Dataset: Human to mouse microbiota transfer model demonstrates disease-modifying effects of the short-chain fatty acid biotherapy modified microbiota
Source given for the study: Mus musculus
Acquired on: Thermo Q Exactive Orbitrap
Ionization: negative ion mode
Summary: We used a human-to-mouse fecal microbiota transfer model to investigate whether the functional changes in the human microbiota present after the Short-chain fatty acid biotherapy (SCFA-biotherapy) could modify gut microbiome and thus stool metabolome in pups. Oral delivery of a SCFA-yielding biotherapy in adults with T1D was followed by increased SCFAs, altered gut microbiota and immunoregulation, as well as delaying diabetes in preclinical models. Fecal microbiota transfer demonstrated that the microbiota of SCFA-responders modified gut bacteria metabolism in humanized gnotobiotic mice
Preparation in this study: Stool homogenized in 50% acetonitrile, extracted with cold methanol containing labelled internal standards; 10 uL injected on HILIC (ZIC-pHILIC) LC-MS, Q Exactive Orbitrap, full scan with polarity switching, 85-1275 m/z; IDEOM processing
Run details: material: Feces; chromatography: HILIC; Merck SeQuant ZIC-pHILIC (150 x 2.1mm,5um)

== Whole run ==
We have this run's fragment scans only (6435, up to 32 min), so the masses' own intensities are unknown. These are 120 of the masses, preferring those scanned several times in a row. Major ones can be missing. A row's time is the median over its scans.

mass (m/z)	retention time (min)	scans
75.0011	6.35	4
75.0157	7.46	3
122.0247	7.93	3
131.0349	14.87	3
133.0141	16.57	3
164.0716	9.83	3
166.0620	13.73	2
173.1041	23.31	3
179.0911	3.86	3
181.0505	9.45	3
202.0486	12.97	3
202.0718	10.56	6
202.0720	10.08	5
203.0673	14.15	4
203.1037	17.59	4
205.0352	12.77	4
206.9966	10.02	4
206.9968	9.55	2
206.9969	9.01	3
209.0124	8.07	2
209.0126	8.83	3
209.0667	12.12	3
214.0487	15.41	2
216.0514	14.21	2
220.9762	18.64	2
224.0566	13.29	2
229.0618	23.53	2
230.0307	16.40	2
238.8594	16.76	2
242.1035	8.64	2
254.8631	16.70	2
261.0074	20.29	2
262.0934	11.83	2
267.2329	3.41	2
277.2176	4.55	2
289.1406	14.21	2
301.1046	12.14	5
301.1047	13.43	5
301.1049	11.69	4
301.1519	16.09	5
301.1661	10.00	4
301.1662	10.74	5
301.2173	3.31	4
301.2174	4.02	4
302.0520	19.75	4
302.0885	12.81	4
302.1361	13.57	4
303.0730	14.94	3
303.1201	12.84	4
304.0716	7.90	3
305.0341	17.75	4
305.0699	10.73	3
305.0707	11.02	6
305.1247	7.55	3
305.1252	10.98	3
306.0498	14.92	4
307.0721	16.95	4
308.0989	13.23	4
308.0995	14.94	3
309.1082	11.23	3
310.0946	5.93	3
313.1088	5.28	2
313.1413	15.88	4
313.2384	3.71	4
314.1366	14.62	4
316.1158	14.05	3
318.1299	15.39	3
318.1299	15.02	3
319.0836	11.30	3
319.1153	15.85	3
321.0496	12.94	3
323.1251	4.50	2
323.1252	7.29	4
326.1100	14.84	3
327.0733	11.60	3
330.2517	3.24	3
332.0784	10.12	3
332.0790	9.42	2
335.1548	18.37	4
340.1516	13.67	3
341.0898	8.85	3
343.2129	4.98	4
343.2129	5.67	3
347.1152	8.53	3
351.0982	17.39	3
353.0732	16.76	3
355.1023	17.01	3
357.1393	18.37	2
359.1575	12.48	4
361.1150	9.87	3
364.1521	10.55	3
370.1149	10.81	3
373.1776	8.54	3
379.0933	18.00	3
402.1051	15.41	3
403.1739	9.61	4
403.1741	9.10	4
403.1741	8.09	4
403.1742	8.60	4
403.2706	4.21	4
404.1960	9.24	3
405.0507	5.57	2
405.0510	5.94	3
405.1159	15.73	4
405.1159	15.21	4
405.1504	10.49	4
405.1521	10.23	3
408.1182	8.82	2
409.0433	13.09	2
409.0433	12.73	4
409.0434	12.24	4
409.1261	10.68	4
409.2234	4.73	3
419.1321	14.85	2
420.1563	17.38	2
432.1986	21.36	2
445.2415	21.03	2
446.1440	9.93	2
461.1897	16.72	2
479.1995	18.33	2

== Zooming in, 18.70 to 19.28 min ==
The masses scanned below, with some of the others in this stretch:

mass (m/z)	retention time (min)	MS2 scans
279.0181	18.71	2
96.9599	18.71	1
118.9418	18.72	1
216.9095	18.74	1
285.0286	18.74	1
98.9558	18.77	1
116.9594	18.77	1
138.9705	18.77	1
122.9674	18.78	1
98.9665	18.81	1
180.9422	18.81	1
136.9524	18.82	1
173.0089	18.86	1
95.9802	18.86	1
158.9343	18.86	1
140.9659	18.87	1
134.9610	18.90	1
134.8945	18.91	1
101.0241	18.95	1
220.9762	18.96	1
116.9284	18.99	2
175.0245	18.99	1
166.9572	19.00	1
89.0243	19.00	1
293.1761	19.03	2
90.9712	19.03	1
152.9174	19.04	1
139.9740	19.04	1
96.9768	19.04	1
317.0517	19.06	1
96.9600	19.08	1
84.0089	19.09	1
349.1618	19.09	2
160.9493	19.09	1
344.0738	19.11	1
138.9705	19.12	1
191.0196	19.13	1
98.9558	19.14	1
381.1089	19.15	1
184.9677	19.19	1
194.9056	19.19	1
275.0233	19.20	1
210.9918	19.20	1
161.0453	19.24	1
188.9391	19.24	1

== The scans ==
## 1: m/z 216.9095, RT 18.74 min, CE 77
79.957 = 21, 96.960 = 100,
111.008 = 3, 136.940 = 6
Reads as inorganic or metal-containing ion. Estimated probability 0.80.

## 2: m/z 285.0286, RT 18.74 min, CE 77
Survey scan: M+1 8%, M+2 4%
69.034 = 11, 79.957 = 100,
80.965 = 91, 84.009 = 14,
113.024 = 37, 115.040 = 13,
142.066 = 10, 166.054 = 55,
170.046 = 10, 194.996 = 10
Low-mass fragments fit 115.040 C5H7O3-, 113.024 C5H5O3-, 84.009 C3H2NO2-, 69.034 C4H5O-. Possible markers: 113.024 (hexuronic acid or hexose fragment). Formula: undetermined. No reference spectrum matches.

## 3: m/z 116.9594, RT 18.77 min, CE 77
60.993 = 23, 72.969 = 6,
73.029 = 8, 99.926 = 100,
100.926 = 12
Reads as inorganic or metal-containing ion. Estimated probability 0.80. The spectrum may be mixed.

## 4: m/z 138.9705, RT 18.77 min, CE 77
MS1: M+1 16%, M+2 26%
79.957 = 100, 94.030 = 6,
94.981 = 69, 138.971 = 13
Mass differences fit CO2 to 94.981. Formula: undetermined. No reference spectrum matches.

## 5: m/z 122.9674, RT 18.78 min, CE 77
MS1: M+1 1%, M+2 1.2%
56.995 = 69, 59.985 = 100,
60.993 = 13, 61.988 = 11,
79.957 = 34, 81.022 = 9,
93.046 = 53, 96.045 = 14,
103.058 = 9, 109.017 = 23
Formula: undetermined. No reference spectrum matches.

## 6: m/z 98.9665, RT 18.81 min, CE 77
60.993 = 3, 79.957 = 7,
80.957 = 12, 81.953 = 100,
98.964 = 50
Reads as inorganic or metal-containing ion. Estimated probability 0.65. The spectrum may be mixed.

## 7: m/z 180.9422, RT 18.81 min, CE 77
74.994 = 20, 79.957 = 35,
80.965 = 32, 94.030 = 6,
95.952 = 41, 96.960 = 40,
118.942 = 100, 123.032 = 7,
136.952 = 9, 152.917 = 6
Reads as inorganic or metal-containing ion. Estimated probability 0.65.

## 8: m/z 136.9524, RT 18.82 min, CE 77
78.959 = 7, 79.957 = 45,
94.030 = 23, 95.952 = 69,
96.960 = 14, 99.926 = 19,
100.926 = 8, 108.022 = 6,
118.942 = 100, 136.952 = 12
Reads as inorganic or metal-containing ion. Estimated probability 0.65. The spectrum may be mixed.

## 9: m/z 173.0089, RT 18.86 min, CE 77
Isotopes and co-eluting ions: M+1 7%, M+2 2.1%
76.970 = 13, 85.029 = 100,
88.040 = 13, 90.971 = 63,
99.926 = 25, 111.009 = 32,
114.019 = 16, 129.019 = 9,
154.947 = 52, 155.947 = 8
C6H5O6-; most likely C6H6O6 as [M-H]-. No structure assigned. Much of the strong signal is not assigned to this ion.

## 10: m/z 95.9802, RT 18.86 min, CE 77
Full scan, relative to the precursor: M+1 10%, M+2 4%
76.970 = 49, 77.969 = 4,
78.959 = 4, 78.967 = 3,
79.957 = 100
Reads as inorganic or metal-containing ion. Estimated probability 0.80.

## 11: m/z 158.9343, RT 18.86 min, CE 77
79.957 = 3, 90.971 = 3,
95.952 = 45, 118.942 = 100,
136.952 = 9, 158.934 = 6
Reads as inorganic or metal-containing ion. Estimated probability 0.65.

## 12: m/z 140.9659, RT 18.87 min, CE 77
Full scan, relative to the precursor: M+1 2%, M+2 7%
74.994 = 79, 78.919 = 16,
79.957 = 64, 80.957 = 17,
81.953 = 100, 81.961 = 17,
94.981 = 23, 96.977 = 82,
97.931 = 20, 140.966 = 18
Reads as inorganic or metal-containing ion. Estimated probability 0.80.

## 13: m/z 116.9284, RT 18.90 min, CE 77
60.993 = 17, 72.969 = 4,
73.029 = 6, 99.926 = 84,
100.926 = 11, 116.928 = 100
Reads as inorganic or metal-containing ion. A better scan would help confirm this. Estimated probability 0.78.

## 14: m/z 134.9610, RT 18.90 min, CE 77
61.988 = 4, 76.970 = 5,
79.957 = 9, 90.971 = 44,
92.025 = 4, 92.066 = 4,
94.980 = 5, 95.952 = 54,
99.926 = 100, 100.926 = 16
Reads as inorganic or metal-containing ion. Estimated probability 0.80.

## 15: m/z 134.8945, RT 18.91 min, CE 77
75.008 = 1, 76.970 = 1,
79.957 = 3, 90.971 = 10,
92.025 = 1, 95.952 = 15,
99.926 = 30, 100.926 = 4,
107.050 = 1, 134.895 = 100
Reads as inorganic or metal-containing ion. Estimated probability 0.80. The spectrum may be mixed.

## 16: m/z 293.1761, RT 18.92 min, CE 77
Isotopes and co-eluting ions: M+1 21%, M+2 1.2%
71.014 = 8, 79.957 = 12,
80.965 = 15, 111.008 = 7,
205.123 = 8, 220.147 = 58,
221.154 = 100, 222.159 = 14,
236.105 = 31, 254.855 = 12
C17H25O4-; most likely C17H26O4 as [M-H]-. No structure assigned. Estimated probability 0.93.
Possible structures for C17H26O4 [M-H]- (probability): CC(C)(C)C1=CC(O)(CCC(=O)O)C=C(C(C)(C)C)C1=O: 32%; 2-(3,5-ditert-butyl-4-hydroxyphenoxy)propanoic acid, CC(Oc1cc(C(C)(C)C)c(O)c(C(C)(C)C)c1)C(=O)O: 10%; none of these: 58%
Peak formulas, by exact mass: 71.014 C3H3O2-; 111.008 C5H3O3- (C12H22O lost); 205.123 C13H17O2- (C4H8O2 lost); 220.147 C14H20O2-•; 221.154 C14H21O2- (C3H4O2 lost); 236.105 C13H16O4-•

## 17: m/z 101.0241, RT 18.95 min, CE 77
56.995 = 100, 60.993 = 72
The ion is C4H5O3-. Possibly formed in the source. Much of the strong signal is not assigned to this ion. The spectrum may be mixed.

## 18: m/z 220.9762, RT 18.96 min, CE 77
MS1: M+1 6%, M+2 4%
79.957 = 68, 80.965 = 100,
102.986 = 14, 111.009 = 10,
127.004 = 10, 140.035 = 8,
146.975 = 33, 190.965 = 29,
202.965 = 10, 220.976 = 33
The ion is C6H5O7S-. Estimated probability 1.00.
Peak formulas, by exact mass: 80.965 HO3S- (C6H4O4 lost); 102.986 C3H3O2S- (C3H2O5 lost); 111.009 C5H3O3- (CH2O4S lost); 127.004 C5H3O4- (CH2O3S lost); 146.975 C4H3O4S- (C2H2O3 lost); 190.965 C5H3O6S- (CH2O lost); 220.976 C6H5O7S- (precursor)

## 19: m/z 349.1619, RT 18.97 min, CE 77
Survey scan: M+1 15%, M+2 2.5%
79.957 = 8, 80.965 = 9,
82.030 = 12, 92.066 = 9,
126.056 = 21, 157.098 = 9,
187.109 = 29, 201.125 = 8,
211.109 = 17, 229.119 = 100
Tentative composition C14H25N2O8-. Estimated probability 0.64.
Peak formulas, by exact mass: 82.030 C4H4NO-; 126.056 C6H8NO2-; 157.098 C7H13N2O2- (C7H12O6 lost); 187.109 C8H15N2O3- (C6H10O5 lost); 201.125 C9H17N2O3- (C5H8O5 lost); 211.109 C10H15N2O3- (C4H10O5 lost); 229.119 C10H17N2O4- (C4H8O4 lost)

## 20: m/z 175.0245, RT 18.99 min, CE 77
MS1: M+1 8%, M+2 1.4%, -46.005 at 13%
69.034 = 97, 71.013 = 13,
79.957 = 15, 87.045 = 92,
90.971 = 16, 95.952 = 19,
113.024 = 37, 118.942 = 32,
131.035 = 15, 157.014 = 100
Formula C6H8O6, ion [M-H]-. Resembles Tricarballylic acid (C(C(=O)O)C(CC(=O)O)C(=O)O) but not peak for peak; possibly an isomer.
Peak formulas, by exact mass: 69.034 C4H5O- (C2H2O5 lost); 71.013 C3H3O2- (C3H4O4 lost); 87.045 C4H7O2- (C2O4 lost); 113.024 C5H5O3- (CH2O3 lost); 131.035 C5H7O4- (CO2 lost); 157.014 C6H5O5- (H2O lost)

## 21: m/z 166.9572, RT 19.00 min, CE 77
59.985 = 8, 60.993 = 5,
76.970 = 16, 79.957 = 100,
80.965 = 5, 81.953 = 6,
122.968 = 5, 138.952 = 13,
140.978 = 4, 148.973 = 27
Reads as inorganic or metal-containing ion. Estimated probability 0.80.

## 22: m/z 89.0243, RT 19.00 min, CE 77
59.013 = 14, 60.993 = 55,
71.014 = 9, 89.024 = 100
[M-H]- of C3H6O3; best candidate, uncertain: Dihydroxyacetone, O=C(CO)CO. Estimated probability 0.53. The spectrum may be mixed.
Possible structures for C3H6O3 [M-H]- (probability): Dihydroxyacetone, O=C(CO)CO: 53%; Lactic acid, CC(O)C(=O)O: 15%; 3-hydroxypropionic acid, O=C(O)CCO: 7%; none of these: 25%
Peak formulas, by exact mass: 59.013 C2H3O2- (CH2O lost); 60.993 CHO3- (C2H4 lost); 71.014 C3H3O2- (H2O lost); 89.024 C3H5O3- (precursor)

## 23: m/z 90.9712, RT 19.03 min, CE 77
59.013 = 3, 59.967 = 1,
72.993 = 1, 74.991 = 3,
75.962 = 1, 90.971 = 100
Formula: undetermined. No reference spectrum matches.

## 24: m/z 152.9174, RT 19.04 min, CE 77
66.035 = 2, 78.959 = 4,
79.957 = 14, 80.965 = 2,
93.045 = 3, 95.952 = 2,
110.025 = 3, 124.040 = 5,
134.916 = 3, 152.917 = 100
Reads as inorganic or metal-containing ion. Estimated probability 0.80.

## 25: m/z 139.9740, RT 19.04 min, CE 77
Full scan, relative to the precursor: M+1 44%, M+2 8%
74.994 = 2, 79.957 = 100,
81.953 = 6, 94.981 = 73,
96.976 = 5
Reads as inorganic or metal-containing ion. Estimated probability 0.65.

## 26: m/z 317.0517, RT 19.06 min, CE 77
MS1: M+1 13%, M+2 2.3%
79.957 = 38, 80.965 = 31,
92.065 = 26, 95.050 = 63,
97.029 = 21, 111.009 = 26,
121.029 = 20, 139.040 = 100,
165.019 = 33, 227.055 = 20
Tentative composition C12H13O10-. Estimated probability 0.84.
Peak formulas, by exact mass: 95.050 C6H7O-; 97.029 C5H5O2-; 111.009 C5H3O3-; 121.029 C7H5O2- (C5H8O8 lost); 139.040 C7H7O3- (C5H6O7 lost); 165.019 C8H5O4- (C4H8O6 lost); 227.055 C10H11O6- (C2H2O4 lost)

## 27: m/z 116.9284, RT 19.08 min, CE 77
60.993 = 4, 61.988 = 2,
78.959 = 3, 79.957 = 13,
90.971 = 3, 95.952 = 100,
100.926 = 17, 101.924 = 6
Reads as inorganic or metal-containing ion. Estimated probability 0.80.

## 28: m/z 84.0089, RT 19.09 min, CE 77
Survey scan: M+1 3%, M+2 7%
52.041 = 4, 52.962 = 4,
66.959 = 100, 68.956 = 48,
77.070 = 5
Tentative composition C3H2NO2-.

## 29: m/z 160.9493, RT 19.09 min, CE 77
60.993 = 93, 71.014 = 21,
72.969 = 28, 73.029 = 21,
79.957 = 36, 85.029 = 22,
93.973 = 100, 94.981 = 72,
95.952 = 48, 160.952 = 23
Formula: undetermined. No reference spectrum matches. The spectrum may be mixed.

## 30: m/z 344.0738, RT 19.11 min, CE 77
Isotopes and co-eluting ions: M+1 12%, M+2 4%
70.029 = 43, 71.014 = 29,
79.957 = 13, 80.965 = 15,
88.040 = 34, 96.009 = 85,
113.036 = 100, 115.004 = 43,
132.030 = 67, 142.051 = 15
Tentative formulas, best first: C12H14N3O9- 0.71; C13H18N3O4S2- 0.26. Top candidate: [M-H]- of C12H15N3O9. If C12H14N3O9-: assigned product ions: 142.051 C6H8NO3-, 132.030 C4H6NO4-, 115.004 C4H3O4-, 113.036 C4H5N2O2-, 96.009 C4H2NO2-, 88.040 C3H6NO2-, 71.014 C3H3O2-, 70.029 C3H4NO-. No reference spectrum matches.

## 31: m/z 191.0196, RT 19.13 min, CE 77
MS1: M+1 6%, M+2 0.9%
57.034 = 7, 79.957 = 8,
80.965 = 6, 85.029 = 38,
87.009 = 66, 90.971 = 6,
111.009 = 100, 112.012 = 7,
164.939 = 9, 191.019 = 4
Level 2: Citric acid | C6H8O7 | [M-H]- | O=C(O)CC(O)(CC(=O)O)C(=O)O.
Peak formulas, by exact mass: 57.034 C3H5O- (C3H2O6 lost); 85.029 C4H5O2- (C2H2O5 lost); 87.009 C3H3O3- (C3H4O4 lost); 111.009 C5H3O3- (CH4O4 lost); 191.019 C6H7O7- (precursor)

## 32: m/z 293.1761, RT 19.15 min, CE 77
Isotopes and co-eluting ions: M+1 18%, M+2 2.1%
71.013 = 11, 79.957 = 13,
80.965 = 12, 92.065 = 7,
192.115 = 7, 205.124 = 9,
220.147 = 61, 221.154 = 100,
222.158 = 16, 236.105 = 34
C17H25O4-; most likely C17H26O4 as [M-H]-. No structure assigned. Estimated probability 0.94.
Possible structures for C17H26O4 [M-H]- (probability): CC(C)(C)C1=CC(O)(CCC(=O)O)C=C(C(C)(C)C)C1=O: 33%; 2-(3,5-ditert-butyl-4-hydroxyphenoxy)propanoic acid, CC(Oc1cc(C(C)(C)C)c(O)c(C(C)(C)C)c1)C(=O)O: 10%; none of these: 57%
Peak formulas, by exact mass: 71.013 C3H3O2-; 205.124 C13H17O2- (C4H8O2 lost); 220.147 C14H20O2-•; 221.154 C14H21O2- (C3H4O2 lost); 236.105 C13H16O4-•

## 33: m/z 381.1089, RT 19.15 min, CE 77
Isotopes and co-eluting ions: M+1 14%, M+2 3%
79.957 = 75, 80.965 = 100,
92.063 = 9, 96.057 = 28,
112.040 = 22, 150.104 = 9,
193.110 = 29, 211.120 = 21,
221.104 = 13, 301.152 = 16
Mass differences fit SO3 to 301.152. Low-mass fragments fit 150.104 C8H12N3-, 112.040 C5H6NO2-, 96.057 C4H6N3-. Tentative formulas, best first: C12H21N4O8S- 0.29. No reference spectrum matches.

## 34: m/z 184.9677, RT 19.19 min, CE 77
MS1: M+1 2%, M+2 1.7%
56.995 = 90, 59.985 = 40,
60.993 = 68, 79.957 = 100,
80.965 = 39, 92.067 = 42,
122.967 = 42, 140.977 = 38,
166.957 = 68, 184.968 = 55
Reads as inorganic or metal-containing ion. Estimated probability 0.80.

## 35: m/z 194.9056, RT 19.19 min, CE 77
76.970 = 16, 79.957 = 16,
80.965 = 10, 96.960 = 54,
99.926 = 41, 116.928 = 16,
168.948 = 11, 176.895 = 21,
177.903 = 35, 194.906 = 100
Reads as inorganic or metal-containing ion. Estimated probability 0.80.

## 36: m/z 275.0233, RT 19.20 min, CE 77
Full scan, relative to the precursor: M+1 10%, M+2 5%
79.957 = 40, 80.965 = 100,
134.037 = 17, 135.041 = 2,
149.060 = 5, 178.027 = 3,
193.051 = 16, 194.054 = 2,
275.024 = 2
Tentative composition C10H11O7S-. Estimated probability 0.60.
Peak formulas, by exact mass: 80.965 HO3S- (C10H10O4 lost); 134.037 C8H6O2-•; 149.060 C9H9O2- (CH2O5S lost); 193.051 C10H9O4- (H2O3S lost); 275.024 C10H11O7S- (precursor)

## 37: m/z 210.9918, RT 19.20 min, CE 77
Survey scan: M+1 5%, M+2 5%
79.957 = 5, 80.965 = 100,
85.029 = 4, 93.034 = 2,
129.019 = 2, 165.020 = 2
C5H7O7S-; most likely C5H8O7S as [M-H]-. No structure assigned. Estimated probability 0.95.
Possible structures for C5H8O7S [M-H]- (probability): 2-(sulfomethyl)butanedioic acid, O=C(O)CC(CS(=O)(=O)O)C(=O)O: 7%; 3-sulfopentanedioic acid, O=C(O)CC(CC(=O)O)S(=O)(=O)O: 6%; none of these: 87%
Peak formulas, by exact mass: 80.965 HO3S- (C5H6O4 lost); 85.029 C4H5O2- (CH2O5S lost)

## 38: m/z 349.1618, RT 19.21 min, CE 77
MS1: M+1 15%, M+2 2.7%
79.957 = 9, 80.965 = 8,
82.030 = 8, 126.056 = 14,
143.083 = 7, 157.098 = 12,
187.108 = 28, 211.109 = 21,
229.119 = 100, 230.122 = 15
Tentative composition C14H25N2O8-. Estimated probability 0.64.
Peak formulas, by exact mass: 82.030 C4H4NO-; 126.056 C6H8NO2-; 143.083 C6H11N2O2-; 157.098 C7H13N2O2- (C7H12O6 lost); 187.108 C8H15N2O3- (C6H10O5 lost); 211.109 C10H15N2O3- (C4H10O5 lost); 229.119 C10H17N2O4- (C4H8O4 lost)

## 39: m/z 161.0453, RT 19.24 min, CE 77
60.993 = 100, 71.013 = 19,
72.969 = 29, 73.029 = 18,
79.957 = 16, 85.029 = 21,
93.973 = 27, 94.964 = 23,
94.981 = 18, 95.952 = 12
The ion is C6H9O5-. Estimated probability 1.00.
Peak formulas, by exact mass: 60.993 CHO3- (C5H8O2 lost); 71.013 C3H3O2- (C3H6O3 lost); 73.029 C3H5O2- (C3H4O3 lost); 85.029 C4H5O2- (C2H4O3 lost)

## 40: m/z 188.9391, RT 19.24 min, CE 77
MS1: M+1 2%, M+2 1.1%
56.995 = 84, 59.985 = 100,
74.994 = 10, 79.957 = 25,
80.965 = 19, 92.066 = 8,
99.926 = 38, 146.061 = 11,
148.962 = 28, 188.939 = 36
Reads as inorganic or metal-containing ion. Estimated probability 0.80.

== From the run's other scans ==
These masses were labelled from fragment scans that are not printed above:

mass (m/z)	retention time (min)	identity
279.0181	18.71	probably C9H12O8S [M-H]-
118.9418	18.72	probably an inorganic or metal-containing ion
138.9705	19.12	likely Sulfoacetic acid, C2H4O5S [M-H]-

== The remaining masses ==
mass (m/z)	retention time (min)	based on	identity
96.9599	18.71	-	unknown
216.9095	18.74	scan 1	probably an inorganic or metal-containing ion
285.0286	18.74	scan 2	unknown
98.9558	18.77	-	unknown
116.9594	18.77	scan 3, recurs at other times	probably an inorganic or metal-containing ion (perhaps background, or a peak's tail)
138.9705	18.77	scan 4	unknown
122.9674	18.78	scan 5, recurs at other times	unknown (perhaps background, or a peak's tail)
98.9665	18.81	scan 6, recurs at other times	probably an inorganic or metal-containing ion (perhaps background, or a peak's tail)
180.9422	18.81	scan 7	probably an inorganic or metal-containing ion
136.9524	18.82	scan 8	probably an inorganic or metal-containing ion
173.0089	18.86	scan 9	probably C6H6O6 [M-H]- (the spectrum may be mixed)
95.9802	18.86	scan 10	probably an inorganic or metal-containing ion
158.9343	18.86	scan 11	probably an inorganic or metal-containing ion
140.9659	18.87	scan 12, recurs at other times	probably an inorganic or metal-containing ion (perhaps background, or a peak's tail)
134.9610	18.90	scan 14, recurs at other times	probably an inorganic or metal-containing ion (perhaps background, or a peak's tail)
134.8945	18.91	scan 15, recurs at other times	probably an inorganic or metal-containing ion (perhaps background, or a peak's tail)
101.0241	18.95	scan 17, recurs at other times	probably C4H5O3- (the spectrum may be mixed) (perhaps background, or a peak's tail)
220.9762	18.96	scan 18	C6H5O7S-
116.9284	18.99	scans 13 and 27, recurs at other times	probably an inorganic or metal-containing ion (perhaps background, or a peak's tail)
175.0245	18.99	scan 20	tentatively Tricarballylic acid or an isomer, C6H8O6 [M-H]-
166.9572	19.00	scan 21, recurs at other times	probably an inorganic or metal-containing ion (perhaps background, or a peak's tail)
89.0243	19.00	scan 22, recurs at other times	tentatively Dihydroxyacetone, C3H6O3 [M-H]- (the spectrum may be mixed) (perhaps background, or a peak's tail)
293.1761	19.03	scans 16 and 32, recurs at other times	probably C17H26O4 [M-H]- (perhaps background, or a peak's tail)
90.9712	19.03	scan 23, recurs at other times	unknown (perhaps background, or a peak's tail)
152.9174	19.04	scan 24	probably an inorganic or metal-containing ion
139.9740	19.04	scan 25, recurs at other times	probably an inorganic or metal-containing ion (perhaps background, or a peak's tail)
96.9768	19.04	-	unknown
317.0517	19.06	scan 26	tentatively C12H13O10-
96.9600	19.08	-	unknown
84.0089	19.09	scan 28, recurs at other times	tentatively C3H2NO2- (perhaps background, or a peak's tail)
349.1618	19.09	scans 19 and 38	tentatively C14H25N2O8-
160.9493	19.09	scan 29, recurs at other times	unknown (perhaps background, or a peak's tail)
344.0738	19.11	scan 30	unknown
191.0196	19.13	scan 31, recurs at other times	putatively Citric acid, C6H8O7 [M-H]- (perhaps background, or a peak's tail)
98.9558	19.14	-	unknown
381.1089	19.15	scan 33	unknown
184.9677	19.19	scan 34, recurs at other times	probably an inorganic or metal-containing ion (perhaps background, or a peak's tail)
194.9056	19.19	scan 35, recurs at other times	probably an inorganic or metal-containing ion (perhaps background, or a peak's tail)
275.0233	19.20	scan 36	tentatively C10H11O7S-
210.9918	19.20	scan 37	probably C5H8O7S [M-H]-
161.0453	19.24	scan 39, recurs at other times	C6H9O5- (perhaps background, or a peak's tail)
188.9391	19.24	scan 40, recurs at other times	probably an inorganic or metal-containing ion (perhaps background, or a peak's tail)